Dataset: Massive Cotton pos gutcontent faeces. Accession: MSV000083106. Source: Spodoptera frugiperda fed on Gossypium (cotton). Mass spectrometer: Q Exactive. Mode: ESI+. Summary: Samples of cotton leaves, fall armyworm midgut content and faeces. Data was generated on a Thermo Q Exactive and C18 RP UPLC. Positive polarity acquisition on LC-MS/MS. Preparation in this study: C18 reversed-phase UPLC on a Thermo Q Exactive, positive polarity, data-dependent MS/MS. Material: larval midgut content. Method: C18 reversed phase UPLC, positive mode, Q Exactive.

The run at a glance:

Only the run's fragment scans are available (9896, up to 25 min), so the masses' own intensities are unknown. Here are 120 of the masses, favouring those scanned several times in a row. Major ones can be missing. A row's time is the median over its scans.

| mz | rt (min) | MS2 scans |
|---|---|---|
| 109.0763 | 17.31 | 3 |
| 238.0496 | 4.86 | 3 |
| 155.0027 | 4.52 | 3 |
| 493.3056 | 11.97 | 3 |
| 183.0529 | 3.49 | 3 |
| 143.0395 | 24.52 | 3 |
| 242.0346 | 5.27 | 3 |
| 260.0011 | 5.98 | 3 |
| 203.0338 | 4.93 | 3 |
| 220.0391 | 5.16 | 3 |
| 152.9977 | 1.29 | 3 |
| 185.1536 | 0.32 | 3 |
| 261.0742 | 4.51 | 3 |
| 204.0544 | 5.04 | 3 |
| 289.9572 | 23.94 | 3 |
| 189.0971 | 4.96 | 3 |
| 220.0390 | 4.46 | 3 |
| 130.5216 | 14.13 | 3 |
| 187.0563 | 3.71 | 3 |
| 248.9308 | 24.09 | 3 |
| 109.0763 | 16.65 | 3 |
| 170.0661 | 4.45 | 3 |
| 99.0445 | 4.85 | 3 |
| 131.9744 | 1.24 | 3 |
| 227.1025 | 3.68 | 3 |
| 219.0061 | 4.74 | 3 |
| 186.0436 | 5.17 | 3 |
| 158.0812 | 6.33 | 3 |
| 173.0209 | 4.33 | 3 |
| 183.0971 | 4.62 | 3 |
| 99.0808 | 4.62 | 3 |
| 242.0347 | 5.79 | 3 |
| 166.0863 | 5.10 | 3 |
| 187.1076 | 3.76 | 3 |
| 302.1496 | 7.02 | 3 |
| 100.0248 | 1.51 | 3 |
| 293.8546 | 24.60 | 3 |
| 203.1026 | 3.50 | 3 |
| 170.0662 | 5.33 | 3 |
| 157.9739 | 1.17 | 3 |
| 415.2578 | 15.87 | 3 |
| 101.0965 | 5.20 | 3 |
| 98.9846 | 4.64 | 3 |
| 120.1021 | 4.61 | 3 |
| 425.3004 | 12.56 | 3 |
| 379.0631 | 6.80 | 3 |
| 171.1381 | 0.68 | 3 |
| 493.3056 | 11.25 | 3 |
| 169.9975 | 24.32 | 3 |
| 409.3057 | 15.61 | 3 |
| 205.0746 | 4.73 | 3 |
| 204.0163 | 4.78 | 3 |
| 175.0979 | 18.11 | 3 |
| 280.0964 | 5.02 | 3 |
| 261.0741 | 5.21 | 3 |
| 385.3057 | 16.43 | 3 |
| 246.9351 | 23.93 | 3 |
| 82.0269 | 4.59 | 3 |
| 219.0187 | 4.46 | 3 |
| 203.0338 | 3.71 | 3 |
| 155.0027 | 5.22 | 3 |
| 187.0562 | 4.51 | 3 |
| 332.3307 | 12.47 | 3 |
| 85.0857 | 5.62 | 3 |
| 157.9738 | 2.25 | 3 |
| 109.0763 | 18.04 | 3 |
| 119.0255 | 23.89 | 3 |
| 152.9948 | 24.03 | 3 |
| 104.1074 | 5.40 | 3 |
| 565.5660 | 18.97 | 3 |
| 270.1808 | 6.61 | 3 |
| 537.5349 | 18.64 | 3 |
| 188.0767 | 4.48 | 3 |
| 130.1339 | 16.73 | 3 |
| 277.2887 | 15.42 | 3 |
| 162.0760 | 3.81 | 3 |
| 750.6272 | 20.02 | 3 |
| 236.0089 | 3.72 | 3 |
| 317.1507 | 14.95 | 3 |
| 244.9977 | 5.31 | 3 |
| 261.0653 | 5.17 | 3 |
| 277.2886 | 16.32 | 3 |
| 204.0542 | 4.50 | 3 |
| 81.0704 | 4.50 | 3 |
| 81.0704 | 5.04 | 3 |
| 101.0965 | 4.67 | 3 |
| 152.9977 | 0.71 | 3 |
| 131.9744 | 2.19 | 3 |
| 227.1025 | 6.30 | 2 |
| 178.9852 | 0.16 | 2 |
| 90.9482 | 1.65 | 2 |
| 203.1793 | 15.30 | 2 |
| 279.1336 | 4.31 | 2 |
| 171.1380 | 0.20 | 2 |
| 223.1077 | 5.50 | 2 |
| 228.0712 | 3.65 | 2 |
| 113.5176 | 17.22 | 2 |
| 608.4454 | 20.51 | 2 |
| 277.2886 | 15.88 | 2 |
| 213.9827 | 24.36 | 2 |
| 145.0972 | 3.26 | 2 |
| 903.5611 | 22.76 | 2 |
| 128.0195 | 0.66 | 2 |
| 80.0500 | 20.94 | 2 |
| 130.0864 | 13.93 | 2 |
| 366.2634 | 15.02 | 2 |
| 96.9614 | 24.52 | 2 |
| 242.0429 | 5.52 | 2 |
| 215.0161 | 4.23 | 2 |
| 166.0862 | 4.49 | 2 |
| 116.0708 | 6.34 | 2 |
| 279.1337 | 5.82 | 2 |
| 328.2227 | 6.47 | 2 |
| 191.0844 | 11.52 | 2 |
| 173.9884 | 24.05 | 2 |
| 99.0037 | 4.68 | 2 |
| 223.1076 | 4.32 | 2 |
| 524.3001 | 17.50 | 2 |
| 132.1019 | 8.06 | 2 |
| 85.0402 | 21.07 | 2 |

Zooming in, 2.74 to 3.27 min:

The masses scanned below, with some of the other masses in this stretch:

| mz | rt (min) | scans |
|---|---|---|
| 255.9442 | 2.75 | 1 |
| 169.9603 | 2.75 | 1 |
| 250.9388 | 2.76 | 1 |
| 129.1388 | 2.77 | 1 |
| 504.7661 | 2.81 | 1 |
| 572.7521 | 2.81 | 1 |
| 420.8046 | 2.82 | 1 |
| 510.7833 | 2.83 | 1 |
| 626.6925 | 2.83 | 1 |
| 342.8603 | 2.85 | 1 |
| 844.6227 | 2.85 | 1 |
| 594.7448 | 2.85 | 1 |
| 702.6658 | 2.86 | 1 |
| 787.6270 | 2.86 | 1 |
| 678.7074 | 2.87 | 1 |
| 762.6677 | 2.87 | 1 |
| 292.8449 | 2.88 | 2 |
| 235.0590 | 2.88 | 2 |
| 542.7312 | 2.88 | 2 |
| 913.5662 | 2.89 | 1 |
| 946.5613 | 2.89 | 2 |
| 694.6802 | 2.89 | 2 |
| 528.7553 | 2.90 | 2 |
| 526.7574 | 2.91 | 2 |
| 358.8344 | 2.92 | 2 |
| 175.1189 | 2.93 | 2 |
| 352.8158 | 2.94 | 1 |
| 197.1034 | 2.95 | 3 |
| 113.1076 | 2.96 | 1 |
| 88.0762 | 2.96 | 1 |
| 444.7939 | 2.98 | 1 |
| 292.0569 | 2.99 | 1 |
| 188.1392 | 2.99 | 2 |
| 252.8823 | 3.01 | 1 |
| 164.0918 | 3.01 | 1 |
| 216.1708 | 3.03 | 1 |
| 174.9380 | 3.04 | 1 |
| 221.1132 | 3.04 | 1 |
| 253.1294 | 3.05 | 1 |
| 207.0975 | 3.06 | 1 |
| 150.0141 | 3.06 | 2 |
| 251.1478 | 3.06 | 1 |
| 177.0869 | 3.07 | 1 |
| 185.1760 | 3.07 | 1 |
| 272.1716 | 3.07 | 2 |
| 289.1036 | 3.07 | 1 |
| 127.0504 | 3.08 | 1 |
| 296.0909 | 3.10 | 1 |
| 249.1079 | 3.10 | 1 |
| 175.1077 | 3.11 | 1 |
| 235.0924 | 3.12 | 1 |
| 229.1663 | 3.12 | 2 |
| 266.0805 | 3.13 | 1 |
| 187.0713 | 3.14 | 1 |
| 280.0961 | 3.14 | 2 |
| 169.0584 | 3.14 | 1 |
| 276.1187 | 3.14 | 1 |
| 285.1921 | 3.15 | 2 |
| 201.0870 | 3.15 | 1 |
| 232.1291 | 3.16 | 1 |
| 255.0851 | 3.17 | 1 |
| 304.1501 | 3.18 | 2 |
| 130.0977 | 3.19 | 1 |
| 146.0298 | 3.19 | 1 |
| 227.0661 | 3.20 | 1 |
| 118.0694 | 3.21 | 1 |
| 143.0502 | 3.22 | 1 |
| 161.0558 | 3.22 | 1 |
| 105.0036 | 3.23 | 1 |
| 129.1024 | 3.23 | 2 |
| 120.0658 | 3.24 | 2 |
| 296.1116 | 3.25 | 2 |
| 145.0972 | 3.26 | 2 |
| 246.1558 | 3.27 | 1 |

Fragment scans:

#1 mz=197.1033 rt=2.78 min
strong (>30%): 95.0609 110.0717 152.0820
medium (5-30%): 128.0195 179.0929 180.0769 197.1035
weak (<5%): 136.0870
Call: Likely formula C8H12N4O2 ([M+H]+, ion C8H13N4O2+). Likely class: Carboxylic acids and derivatives.
Peak formulas, by exact mass:
95.0609 C5H7N2+
110.0717 C5H8N3+ loss of C3H5NO2
136.0870 C7H10N3+ loss of CH3NO2
152.0820 C7H10N3O+ loss of CH3NO
179.0929 C8H11N4O+ loss of H2O
180.0769 C8H10N3O2+ loss of NH3
197.1035 C8H13N4O2+ precursor

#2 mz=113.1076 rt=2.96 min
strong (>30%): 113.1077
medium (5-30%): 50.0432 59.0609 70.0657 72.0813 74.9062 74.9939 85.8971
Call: Tentative composition C6H13N2+.
Peak formulas, by exact mass:
59.0609 C2H7N2+ loss of C4H6
70.0657 C4H8N+ loss of C2H5N
72.0813 C4H10N+ loss of C2H3N
113.1077 C6H13N2+ precursor

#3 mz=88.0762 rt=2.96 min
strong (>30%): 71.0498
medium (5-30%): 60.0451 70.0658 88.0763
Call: Precursor loses NH3 to 71.0498, H2O to 70.0658. Small ions: 71.0498 C4H7O+, 70.0658 C4H8N+, 60.0451 C2H6NO+. Often a marker: 70.0658 (proline immonium); isomers are possible.

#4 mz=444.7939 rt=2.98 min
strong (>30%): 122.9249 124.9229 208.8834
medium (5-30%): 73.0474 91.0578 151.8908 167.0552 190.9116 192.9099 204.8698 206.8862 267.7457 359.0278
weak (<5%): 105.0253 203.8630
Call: Likely inorganic or metal-containing ion.

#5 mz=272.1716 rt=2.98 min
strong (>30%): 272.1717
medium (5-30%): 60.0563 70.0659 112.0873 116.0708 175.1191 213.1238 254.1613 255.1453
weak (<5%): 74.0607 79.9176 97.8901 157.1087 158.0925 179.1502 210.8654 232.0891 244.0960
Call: Likely formula C11H21N5O3 ([M+H]+, ion C11H22N5O3+). Likely class: Carboxylic acids and derivatives.
Ranked candidates for C11H21N5O3 [M+H]+:
NC(N)=NCCCC(N)C(=O)N1CCCC1C(=O)O 0.40
Prolylarginine, N=C(N)NCCCC(NC(=O)C1CCCN1)C(=O)O 0.07
not listed 0.53
Peak formulas, by exact mass:
70.0659 C4H8N+
74.0607 C3H8NO+
112.0873 C5H10N3+
116.0708 C5H10NO2+
157.1087 C6H13N4O+
158.0925 C6H12N3O2+
175.1191 C6H15N4O2+ loss of C5H7NO
179.1502 C6H19N4O2+ loss of C5H3NO
213.1238 C10H17N2O3+ loss of CH5N3
254.1613 C11H20N5O2+ loss of H2O
255.1453 C11H19N4O3+ loss of NH3
272.1717 C11H22N5O3+ precursor

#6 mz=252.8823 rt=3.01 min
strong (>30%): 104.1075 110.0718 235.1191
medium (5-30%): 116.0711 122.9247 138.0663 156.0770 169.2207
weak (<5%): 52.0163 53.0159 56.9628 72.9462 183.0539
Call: Unknown.

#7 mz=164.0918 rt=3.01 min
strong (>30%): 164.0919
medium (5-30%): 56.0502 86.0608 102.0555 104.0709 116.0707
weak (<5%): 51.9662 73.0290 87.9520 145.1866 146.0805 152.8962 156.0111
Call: Likely formula C6H13NO4 ([M+H]+, ion C6H14NO4+). Likely class: Carboxylic acids and derivatives.
Ranked candidates for C6H13NO4 [M+H]+:
3-(2,3-dihydroxypropylamino)propanoic acid, O=C(O)CCNCC(O)CO 0.10
not listed 0.90
Peak formulas, by exact mass:
56.0502 C3H6N+
73.0290 C3H5O2+ loss of C3H9NO2
86.0608 C4H8NO+ loss of C2H6O3
102.0555 C4H8NO2+ loss of C2H6O2
104.0709 C4H10NO2+ loss of C2H4O2
116.0707 C5H10NO2+ loss of CH4O2
164.0919 C6H14NO4+ precursor

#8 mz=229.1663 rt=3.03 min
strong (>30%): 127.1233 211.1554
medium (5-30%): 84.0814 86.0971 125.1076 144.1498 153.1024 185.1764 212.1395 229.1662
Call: Likely formula C10H20N4O2 ([M+H]+, ion C10H21N4O2+).
Ranked candidates for C10H20N4O2 [M+H]+:
CC(N)=NCCCCC(N=C(C)N)C(=O)O (in silico) 0.15
not listed 0.85
Peak formulas, by exact mass:
84.0814 C5H10N+
86.0971 C5H12N+
125.1076 C7H13N2+
127.1233 C7H15N2+
144.1498 C7H18N3+ loss of C3H3NO2
153.1024 C8H13N2O+ loss of C2H8N2O
185.1764 C9H21N4+ loss of CO2
211.1554 C10H19N4O+ loss of H2O
212.1395 C10H18N3O2+ loss of NH3
229.1662 C10H21N4O2+ precursor

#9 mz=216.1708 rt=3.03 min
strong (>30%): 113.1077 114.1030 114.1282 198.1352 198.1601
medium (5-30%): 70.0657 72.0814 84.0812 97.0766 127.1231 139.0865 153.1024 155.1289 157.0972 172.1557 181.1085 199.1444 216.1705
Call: Tentative composition C10H22N3O2+.
Peak formulas, by exact mass:
70.0657 C4H8N+
72.0814 C4H10N+
84.0812 C5H10N+
97.0766 C5H9N2+
113.1077 C6H13N2+
114.1030 C5H12N3+
114.1282 C7H16N+
127.1231 C7H15N2+ loss of C3H7NO2
139.0865 C7H11N2O+
153.1024 C8H13N2O+
157.0972 C7H13N2O2+ loss of C3H9N
198.1601 C10H20N3O+ loss of H2O
199.1444 C10H19N2O2+ loss of NH3
216.1705 C10H22N3O2+ precursor

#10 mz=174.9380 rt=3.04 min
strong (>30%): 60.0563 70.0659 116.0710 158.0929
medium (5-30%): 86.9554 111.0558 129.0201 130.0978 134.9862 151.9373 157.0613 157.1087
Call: No confident match or formula.

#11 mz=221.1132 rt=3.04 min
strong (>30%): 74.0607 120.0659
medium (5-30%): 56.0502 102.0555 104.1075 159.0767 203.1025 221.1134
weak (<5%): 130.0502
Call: Likely formula C8H16N2O5 ([M+H]+, ion C8H17N2O5+). Likely class: Carboxylic acids and derivatives.
Ranked candidates for C8H16N2O5 [M+H]+:
threonyl-threonine, CC(O)C(N)C(=O)NC(C(=O)O)C(C)O 0.60
CC(O)C(N)C(=O)OC(C)C(N)C(=O)O 0.03
not listed 0.37
Peak formulas, by exact mass:
56.0502 C3H6N+
74.0607 C3H8NO+
102.0555 C4H8NO2+
104.1075 C5H14NO+
120.0659 C4H10NO3+
130.0502 C5H8NO3+ loss of C3H9NO2
159.0767 C6H11N2O3+ loss of C2H6O2
203.1025 C8H15N2O4+ loss of H2O
221.1134 C8H17N2O5+ precursor

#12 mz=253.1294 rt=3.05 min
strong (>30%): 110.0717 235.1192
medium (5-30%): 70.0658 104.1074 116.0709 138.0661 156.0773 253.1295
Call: Tentatively Histidylproline, NC(Cc1c[nH]cn1)C(=O)N1CCCC1C(=O)O or a related isomer (C11H16N4O3, [M+H]+). Likely class: Carboxylic acids and derivatives.
Peak formulas, by exact mass:
70.0658 C4H8N+
104.1074 C5H14NO+
110.0717 C5H8N3+
116.0709 C5H10NO2+
138.0661 C6H8N3O+
156.0773 C6H10N3O2+ loss of C5H7NO
235.1192 C11H15N4O2+ loss of H2O
253.1295 C11H17N4O3+ precursor

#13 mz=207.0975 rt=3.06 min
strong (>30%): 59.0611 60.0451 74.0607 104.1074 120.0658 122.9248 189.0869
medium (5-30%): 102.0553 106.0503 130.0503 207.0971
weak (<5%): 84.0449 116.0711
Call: Likely formula C7H14N2O5 ([M+H]+, ion C7H15N2O5+). Likely class: Carboxylic acids and derivatives.
Ranked candidates for C7H14N2O5 [M+H]+:
Serinylthreonine, CC(O)C(NC(=O)C(N)CO)C(=O)O 0.30
not listed 0.70
Peak formulas, by exact mass:
59.0611 C2H7N2+
60.0451 C2H6NO+
74.0607 C3H8NO+
84.0449 C4H6NO+
102.0553 C4H8NO2+
104.1074 C5H14NO+
106.0503 C3H8NO3+
116.0711 C5H10NO2+ loss of C2H5NO3
120.0658 C4H10NO3+ loss of C3H5NO2
130.0503 C5H8NO3+ loss of C2H7NO2
189.0869 C7H13N2O4+ loss of H2O
207.0971 C7H15N2O5+ precursor

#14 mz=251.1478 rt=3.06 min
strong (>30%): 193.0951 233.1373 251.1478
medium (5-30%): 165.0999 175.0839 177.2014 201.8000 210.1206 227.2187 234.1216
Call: Appears at about the same time as scan 8, and the two masses fit one molecule, C10H20N4O2, as [M+H]+ there and [M+Na]+ here. That would make the ion C10H20N4NaO2+.
Peak formulas, by exact mass:
165.0999 C7H14N2NaO+ loss of C3H6N2O
175.0839 C8H12N2NaO+ loss of C2H8N2O
193.0951 C8H14N2NaO2+ loss of C2H6N2
233.1373 C10H18N4NaO+ loss of H2O
234.1216 C10H17N3NaO2+ loss of NH3
251.1478 C10H20N4NaO2+ precursor

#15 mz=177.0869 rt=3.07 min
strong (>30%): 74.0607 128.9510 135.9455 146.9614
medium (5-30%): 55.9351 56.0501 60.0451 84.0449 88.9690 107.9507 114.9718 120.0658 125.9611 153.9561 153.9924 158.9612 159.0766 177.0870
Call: Ion formula C6H13N2O4+; adduct and structure open. Some main peaks are unassigned, so the spectrum may be mixed.

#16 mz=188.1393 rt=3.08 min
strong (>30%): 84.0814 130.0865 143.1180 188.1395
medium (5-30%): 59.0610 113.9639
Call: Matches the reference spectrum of NIL. Formula C8H17N3O2, ion [M+H]+, structure CC(N)=NCCCCC(N)C(=O)O. (Organic acids and derivatives / Carboxylic acids and derivatives).
Peak formulas, by exact mass:
59.0610 C2H7N2+
84.0814 C5H10N+
130.0865 C6H12NO2+ (piece *CCCCC(N)C(=O)O)
143.1180 C7H15N2O+ loss of CH3NO
188.1395 C8H18N3O2+ precursor

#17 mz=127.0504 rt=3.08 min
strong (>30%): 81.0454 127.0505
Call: Likely formula C5H6N2O2 ([M+H]+, ion C5H7N2O2+).
Ranked candidates for C5H6N2O2 [M+H]+:
4-imidazoleacetic acid, O=C(O)Cc1cnc[nH]1 0.41
1-Imidazoleacetic acid, O=C(O)Cn1ccnc1 0.21
not listed 0.38
Peak formulas, by exact mass:
81.0454 C4H5N2+ loss of CH2O2
127.0505 C5H7N2O2+ precursor

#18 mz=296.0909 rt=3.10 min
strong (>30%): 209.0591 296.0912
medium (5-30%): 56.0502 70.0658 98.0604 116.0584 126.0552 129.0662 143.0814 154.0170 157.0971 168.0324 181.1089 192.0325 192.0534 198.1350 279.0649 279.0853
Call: Tentative composition C9H18N3O6S+.
Peak formulas, by exact mass:
56.0502 C3H6N+
70.0658 C4H8N+
98.0604 C5H8NO+
126.0552 C6H8NO2+
129.0662 C5H9N2O2+
143.0814 C6H11N2O2+
154.0170 C3H8NO4S+
157.0971 C7H13N2O2+
168.0324 C4H10NO4S+
192.0325 C6H10NO4S+
192.0534 C9H8N2O3+•
209.0591 C6H13N2O4S+ loss of C3H5NO2
279.0649 C9H15N2O6S+ loss of NH3
296.0912 C9H18N3O6S+ precursor

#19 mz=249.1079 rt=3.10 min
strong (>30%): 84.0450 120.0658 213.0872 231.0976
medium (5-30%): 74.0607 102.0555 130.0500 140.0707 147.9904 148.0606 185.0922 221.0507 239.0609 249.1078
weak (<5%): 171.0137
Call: Neutral formula C9H16N2O6 ([M+H]+); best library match Glu-Thr, SMILES CC(O)C(NC(=O)C(N)CCC(=O)O)C(=O)O. (Carboxylic acids and derivatives).
Peak formulas, by exact mass:
74.0607 C3H8NO+
84.0450 C4H6NO+
102.0555 C4H8NO2+ (piece *C(N)CCC(=O)O)
120.0658 C4H10NO3+ (piece *NC(C(=O)O)C(C)O)
130.0500 C5H8NO3+ (piece *C(=O)C(N)CCC(=O)O)
140.0707 C7H10NO2+
185.0922 C8H13N2O3+ loss of CH2O2 + H2O
213.0872 C9H13N2O4+ loss of 2 H2O
231.0976 C9H15N2O5+ loss of H2O
249.1078 C9H17N2O6+ precursor

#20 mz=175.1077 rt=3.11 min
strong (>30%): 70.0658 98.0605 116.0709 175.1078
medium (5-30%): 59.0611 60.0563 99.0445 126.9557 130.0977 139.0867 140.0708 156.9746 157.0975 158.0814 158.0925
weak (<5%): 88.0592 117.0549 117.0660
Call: Likely formula C7H14N2O3 ([M+H]+, ion C7H15N2O3+).
Peak formulas, by exact mass:
59.0611 C2H7N2+
70.0658 C4H8N+
98.0605 C5H8NO+ loss of C2H7NO2
99.0445 C5H7O2+ loss of C2H8N2O
116.0709 C5H10NO2+ loss of C2H5NO
117.0549 C5H9O3+ loss of C2H6N2
117.0660 C4H9N2O2+ loss of C3H6O
139.0867 C7H11N2O+ loss of 2 H2O
140.0708 C7H10NO2+ loss of H2O + NH3
157.0975 C7H13N2O2+ loss of H2O
158.0814 C7H12NO3+ loss of NH3
175.1078 C7H15N2O3+ precursor

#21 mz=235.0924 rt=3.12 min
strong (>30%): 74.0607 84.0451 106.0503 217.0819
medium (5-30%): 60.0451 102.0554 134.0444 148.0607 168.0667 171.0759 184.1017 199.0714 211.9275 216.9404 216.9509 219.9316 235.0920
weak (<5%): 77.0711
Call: Likely formula C8H14N2O6 ([M+H]+, ion C8H15N2O6+). Likely class: Carboxylic acids and derivatives.
Ranked candidates for C8H14N2O6 [M+H]+:
H-glu-ser-oh, NC(CCC(=O)O)C(=O)NC(CO)C(=O)O 0.28
NC(CCC(=O)NC(CO)C(=O)O)C(=O)O 0.06
not listed 0.66
Peak formulas, by exact mass:
60.0451 C2H6NO+
74.0607 C3H8NO+
77.0711 C2H9N2O+
84.0451 C4H6NO+
102.0554 C4H8NO2+
106.0503 C3H8NO3+
134.0444 C4H8NO4+
148.0607 C5H10NO4+ loss of C3H5NO2
171.0759 C7H11N2O3+ loss of CH2O2 + H2O
199.0714 C8H11N2O4+ loss of 2 H2O
217.0819 C8H13N2O5+ loss of H2O
235.0920 C8H15N2O6+ precursor

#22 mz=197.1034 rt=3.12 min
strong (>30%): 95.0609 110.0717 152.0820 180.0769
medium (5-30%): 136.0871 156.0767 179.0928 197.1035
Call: Likely formula C8H12N4O2 ([M+H]+, ion C8H13N4O2+). Likely class: Carboxylic acids and derivatives.
Peak formulas, by exact mass:
95.0609 C5H7N2+
110.0717 C5H8N3+ loss of C3H5NO2
136.0871 C7H10N3+ loss of CH3NO2
152.0820 C7H10N3O+ loss of CH3NO
156.0767 C6H10N3O2+ loss of C2H3N
179.0928 C8H11N4O+ loss of H2O
180.0769 C8H10N3O2+ loss of NH3
197.1035 C8H13N4O2+ precursor

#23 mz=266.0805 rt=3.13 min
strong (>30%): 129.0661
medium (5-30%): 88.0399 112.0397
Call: Tentative formulas, best first: C8H16N3O5S+, score 0.67. Top candidate: [M+H]+ of C8H15N3O5S. Assuming C8H16N3O5S+: fragment formulas: 129.0661 C5H9N2O2+, 112.0397 C5H6NO2+, 88.0399 C3H6NO2+.

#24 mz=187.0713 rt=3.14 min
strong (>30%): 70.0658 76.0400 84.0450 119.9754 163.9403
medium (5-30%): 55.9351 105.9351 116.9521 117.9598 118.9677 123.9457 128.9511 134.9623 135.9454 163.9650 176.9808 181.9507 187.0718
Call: Ion formula C7H11N2O4+; adduct and structure open. Likely class: Carboxylic acids and derivatives.
Ranked candidates:
NC(CCC(=O)O)C(=O)NCC(=O)O as [M+H-H2O]+ 0.07
Pyroglutamylglycine, O=C(O)CNC(=O)C1CCC(O)=N1 as [M+H]+ 0.04
not listed 0.89
Peak formulas, by exact mass:
70.0658 C4H8N+
76.0400 C2H6NO2+
84.0450 C4H6NO+
187.0718 C7H11N2O4+ precursor

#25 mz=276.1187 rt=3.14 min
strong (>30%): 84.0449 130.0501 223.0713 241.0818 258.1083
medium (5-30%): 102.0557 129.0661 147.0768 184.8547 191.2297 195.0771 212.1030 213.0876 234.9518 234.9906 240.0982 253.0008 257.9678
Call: Ion formula C10H18N3O6+; adduct and structure open. Likely class: Carboxylic acids and derivatives.
Peak formulas, by exact mass:
84.0449 C4H6NO+
102.0557 C4H8NO2+
129.0661 C5H9N2O2+
130.0501 C5H8NO3+
147.0768 C5H11N2O3+
195.0771 C9H11N2O3+
212.1030 C9H14N3O3+ loss of CH2O2 + H2O
213.0876 C9H13N2O4+ loss of CH5NO2
223.0713 C10H11N2O4+ loss of 2 H2O + NH3
240.0982 C10H14N3O4+ loss of 2 H2O
241.0818 C10H13N2O5+ loss of H2O + NH3
258.1083 C10H16N3O5+ loss of H2O

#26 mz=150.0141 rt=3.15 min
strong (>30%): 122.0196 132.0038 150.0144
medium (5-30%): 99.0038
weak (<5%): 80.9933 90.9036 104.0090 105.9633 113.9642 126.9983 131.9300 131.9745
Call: Precursor loses H2O to 132.0038, CO to 122.0196.

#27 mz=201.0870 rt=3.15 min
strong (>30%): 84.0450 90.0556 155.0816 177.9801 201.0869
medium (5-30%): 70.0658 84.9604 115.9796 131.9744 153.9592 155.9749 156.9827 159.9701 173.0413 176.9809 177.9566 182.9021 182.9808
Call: Tentative composition C8H13N2O4+.

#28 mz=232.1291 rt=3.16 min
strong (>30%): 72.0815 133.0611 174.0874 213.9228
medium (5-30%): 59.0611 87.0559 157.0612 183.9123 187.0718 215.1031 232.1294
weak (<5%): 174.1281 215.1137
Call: Likely formula C9H17N3O4 ([M+H]+, ion C9H18N3O4+). Likely class: Carboxylic acids and derivatives.
Ranked candidates for C9H17N3O4 [M+H]+:
H-Val-Asn-OH, CC(C)C(N)C(=O)NC(CC(N)=O)C(=O)O 0.48
not listed 0.52
Peak formulas, by exact mass:
59.0611 C2H7N2+
72.0815 C4H10N+
87.0559 C3H7N2O+
133.0611 C4H9N2O3+ loss of C5H9NO
157.0612 C6H9N2O3+ loss of C3H9NO
174.0874 C6H12N3O3+ loss of C3H6O
187.0718 C7H11N2O4+ loss of C2H7N
215.1031 C9H15N2O4+ loss of NH3
232.1294 C9H18N3O4+ precursor

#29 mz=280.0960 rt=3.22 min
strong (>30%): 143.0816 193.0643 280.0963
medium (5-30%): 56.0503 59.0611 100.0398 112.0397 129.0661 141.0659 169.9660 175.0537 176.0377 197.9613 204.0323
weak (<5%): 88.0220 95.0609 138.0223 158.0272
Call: Likely formula C9H17N3O5S ([M+H]+, ion C9H18N3O5S+). Likely class: Carboxylic acids and derivatives.
Peak formulas, by exact mass:
56.0503 C3H6N+
59.0611 C2H7N2+
88.0220 C3H6NS+
95.0609 C5H7N2+
100.0398 C4H6NO2+
112.0397 C5H6NO2+
129.0661 C5H9N2O2+
138.0223 C3H8NO3S+
141.0659 C6H9N2O2+
143.0816 C6H11N2O2+
158.0272 C6H8NO2S+
175.0537 C6H11N2O2S+
176.0377 C6H10NO3S+
193.0643 C6H13N2O3S+ loss of C3H5NO2
204.0323 C7H10NO4S+ loss of C2H8N2O
280.0963 C9H18N3O5S+ precursor

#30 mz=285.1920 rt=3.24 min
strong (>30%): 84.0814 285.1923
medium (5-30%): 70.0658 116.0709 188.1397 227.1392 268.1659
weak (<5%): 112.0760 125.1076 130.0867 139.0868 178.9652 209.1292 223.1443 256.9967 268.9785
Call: Likely formula C13H24N4O3 ([M+H]+, ion C13H25N4O3+). Likely class: Carboxylic acids and derivatives.
Ranked candidates for C13H24N4O3 [M+H]+:
CC(=N)NCCCCC(N)C(=O)N1CCCC1C(=O)O (in silico) 0.16
not listed 0.84
Peak formulas, by exact mass:
70.0658 C4H8N+
84.0814 C5H10N+
112.0760 C6H10NO+
116.0709 C5H10NO2+
125.1076 C7H13N2+
130.0867 C6H12NO2+
139.0868 C7H11N2O+
188.1397 C8H18N3O2+ loss of C5H7NO
209.1292 C11H17N2O2+ loss of C2H8N2O
223.1443 C12H19N2O2+ loss of CH6N2O
227.1392 C11H19N2O3+ loss of C2H6N2
268.1659 C13H22N3O3+ loss of NH3
285.1923 C13H25N4O3+ precursor

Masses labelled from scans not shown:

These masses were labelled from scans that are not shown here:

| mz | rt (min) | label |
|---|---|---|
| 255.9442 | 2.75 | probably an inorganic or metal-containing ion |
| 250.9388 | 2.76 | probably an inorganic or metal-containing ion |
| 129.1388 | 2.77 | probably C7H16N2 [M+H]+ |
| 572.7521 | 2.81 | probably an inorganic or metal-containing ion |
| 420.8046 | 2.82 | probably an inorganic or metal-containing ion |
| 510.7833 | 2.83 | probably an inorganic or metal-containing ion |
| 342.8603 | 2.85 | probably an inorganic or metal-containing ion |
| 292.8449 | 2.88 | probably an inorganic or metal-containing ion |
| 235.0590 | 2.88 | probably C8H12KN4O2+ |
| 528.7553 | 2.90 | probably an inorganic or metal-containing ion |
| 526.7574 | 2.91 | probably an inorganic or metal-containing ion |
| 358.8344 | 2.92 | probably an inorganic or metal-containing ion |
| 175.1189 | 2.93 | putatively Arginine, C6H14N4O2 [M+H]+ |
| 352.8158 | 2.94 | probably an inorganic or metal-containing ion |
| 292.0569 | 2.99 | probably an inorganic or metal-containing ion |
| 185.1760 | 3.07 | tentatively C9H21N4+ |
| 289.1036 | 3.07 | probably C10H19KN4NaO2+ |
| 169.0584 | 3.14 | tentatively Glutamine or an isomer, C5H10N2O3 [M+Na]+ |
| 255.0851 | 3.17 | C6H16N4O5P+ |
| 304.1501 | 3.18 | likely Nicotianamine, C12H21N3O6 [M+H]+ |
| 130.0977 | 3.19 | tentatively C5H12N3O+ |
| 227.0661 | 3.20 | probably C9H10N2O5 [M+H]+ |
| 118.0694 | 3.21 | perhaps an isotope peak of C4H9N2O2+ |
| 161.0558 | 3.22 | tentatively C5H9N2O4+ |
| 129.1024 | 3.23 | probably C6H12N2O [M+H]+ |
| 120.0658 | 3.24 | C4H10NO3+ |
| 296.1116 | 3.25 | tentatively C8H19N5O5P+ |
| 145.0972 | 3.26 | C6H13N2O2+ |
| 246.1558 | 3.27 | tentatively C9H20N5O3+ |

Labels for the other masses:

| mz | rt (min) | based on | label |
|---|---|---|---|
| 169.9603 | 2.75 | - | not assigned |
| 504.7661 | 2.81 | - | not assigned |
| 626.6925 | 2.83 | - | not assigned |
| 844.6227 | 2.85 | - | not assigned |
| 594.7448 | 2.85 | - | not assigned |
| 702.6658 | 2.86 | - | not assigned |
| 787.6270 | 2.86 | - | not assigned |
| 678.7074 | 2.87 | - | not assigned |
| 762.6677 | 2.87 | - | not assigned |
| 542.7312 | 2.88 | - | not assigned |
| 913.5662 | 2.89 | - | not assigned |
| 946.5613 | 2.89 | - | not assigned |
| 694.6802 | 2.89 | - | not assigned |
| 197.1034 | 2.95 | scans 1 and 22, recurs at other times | probably C8H12N4O2 [M+H]+ (perhaps background, or a peak's tail) |
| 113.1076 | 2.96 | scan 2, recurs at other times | tentatively C6H13N2+ (perhaps background, or a peak's tail) |
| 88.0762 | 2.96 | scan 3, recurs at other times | not assigned (perhaps background, or a peak's tail) |
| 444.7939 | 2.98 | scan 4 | probably an inorganic or metal-containing ion |
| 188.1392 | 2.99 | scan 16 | putatively NIL, C8H17N3O2 [M+H]+ |
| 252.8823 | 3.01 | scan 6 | not assigned |
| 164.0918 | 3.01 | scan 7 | probably C6H13NO4 [M+H]+ |
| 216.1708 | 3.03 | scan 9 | tentatively C10H22N3O2+ |
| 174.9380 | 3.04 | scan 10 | not assigned |
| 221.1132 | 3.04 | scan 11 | probably C8H16N2O5 [M+H]+ |
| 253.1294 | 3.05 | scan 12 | tentatively Histidylproline or an isomer, C11H16N4O3 [M+H]+ |
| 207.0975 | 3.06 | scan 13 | probably C7H14N2O5 [M+H]+ |
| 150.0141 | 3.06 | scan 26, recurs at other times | not assigned (perhaps background, or a peak's tail) |
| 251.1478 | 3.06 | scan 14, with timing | probably [M+Na]+ of the molecule that gives 229.1663 (C10H20N4O2) |
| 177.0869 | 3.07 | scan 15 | probably C6H13N2O4+ (the spectrum may be mixed) |
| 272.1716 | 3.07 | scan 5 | probably C11H21N5O3 [M+H]+ |
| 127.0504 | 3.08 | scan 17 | probably C5H6N2O2 [M+H]+ |
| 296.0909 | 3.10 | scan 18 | tentatively C9H18N3O6S+ |
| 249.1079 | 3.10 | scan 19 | putatively Glu-Thr, C9H16N2O6 [M+H]+ |
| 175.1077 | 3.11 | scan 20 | probably C7H14N2O3 [M+H]+ |
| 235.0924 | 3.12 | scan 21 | probably C8H14N2O6 [M+H]+ |
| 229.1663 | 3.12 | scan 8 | probably C10H20N4O2 [M+H]+ |
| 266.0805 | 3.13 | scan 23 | not assigned |
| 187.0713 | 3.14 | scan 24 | C7H11N2O4+ |
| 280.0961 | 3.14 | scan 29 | probably C9H17N3O5S [M+H]+ |
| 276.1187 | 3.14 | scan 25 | C10H18N3O6+ |
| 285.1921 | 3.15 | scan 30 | probably C13H24N4O3 [M+H]+ |
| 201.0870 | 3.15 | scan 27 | tentatively C8H13N2O4+ |
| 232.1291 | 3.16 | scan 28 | probably C9H17N3O4 [M+H]+ |
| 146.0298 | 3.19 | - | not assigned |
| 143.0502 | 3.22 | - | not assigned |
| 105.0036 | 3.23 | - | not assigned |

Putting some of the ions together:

- At 3.12 min, 2 masses probably come from one molecule, C10H20N4O2: 229.1663 [M+H]+ and 251.1478 [M+Na]+.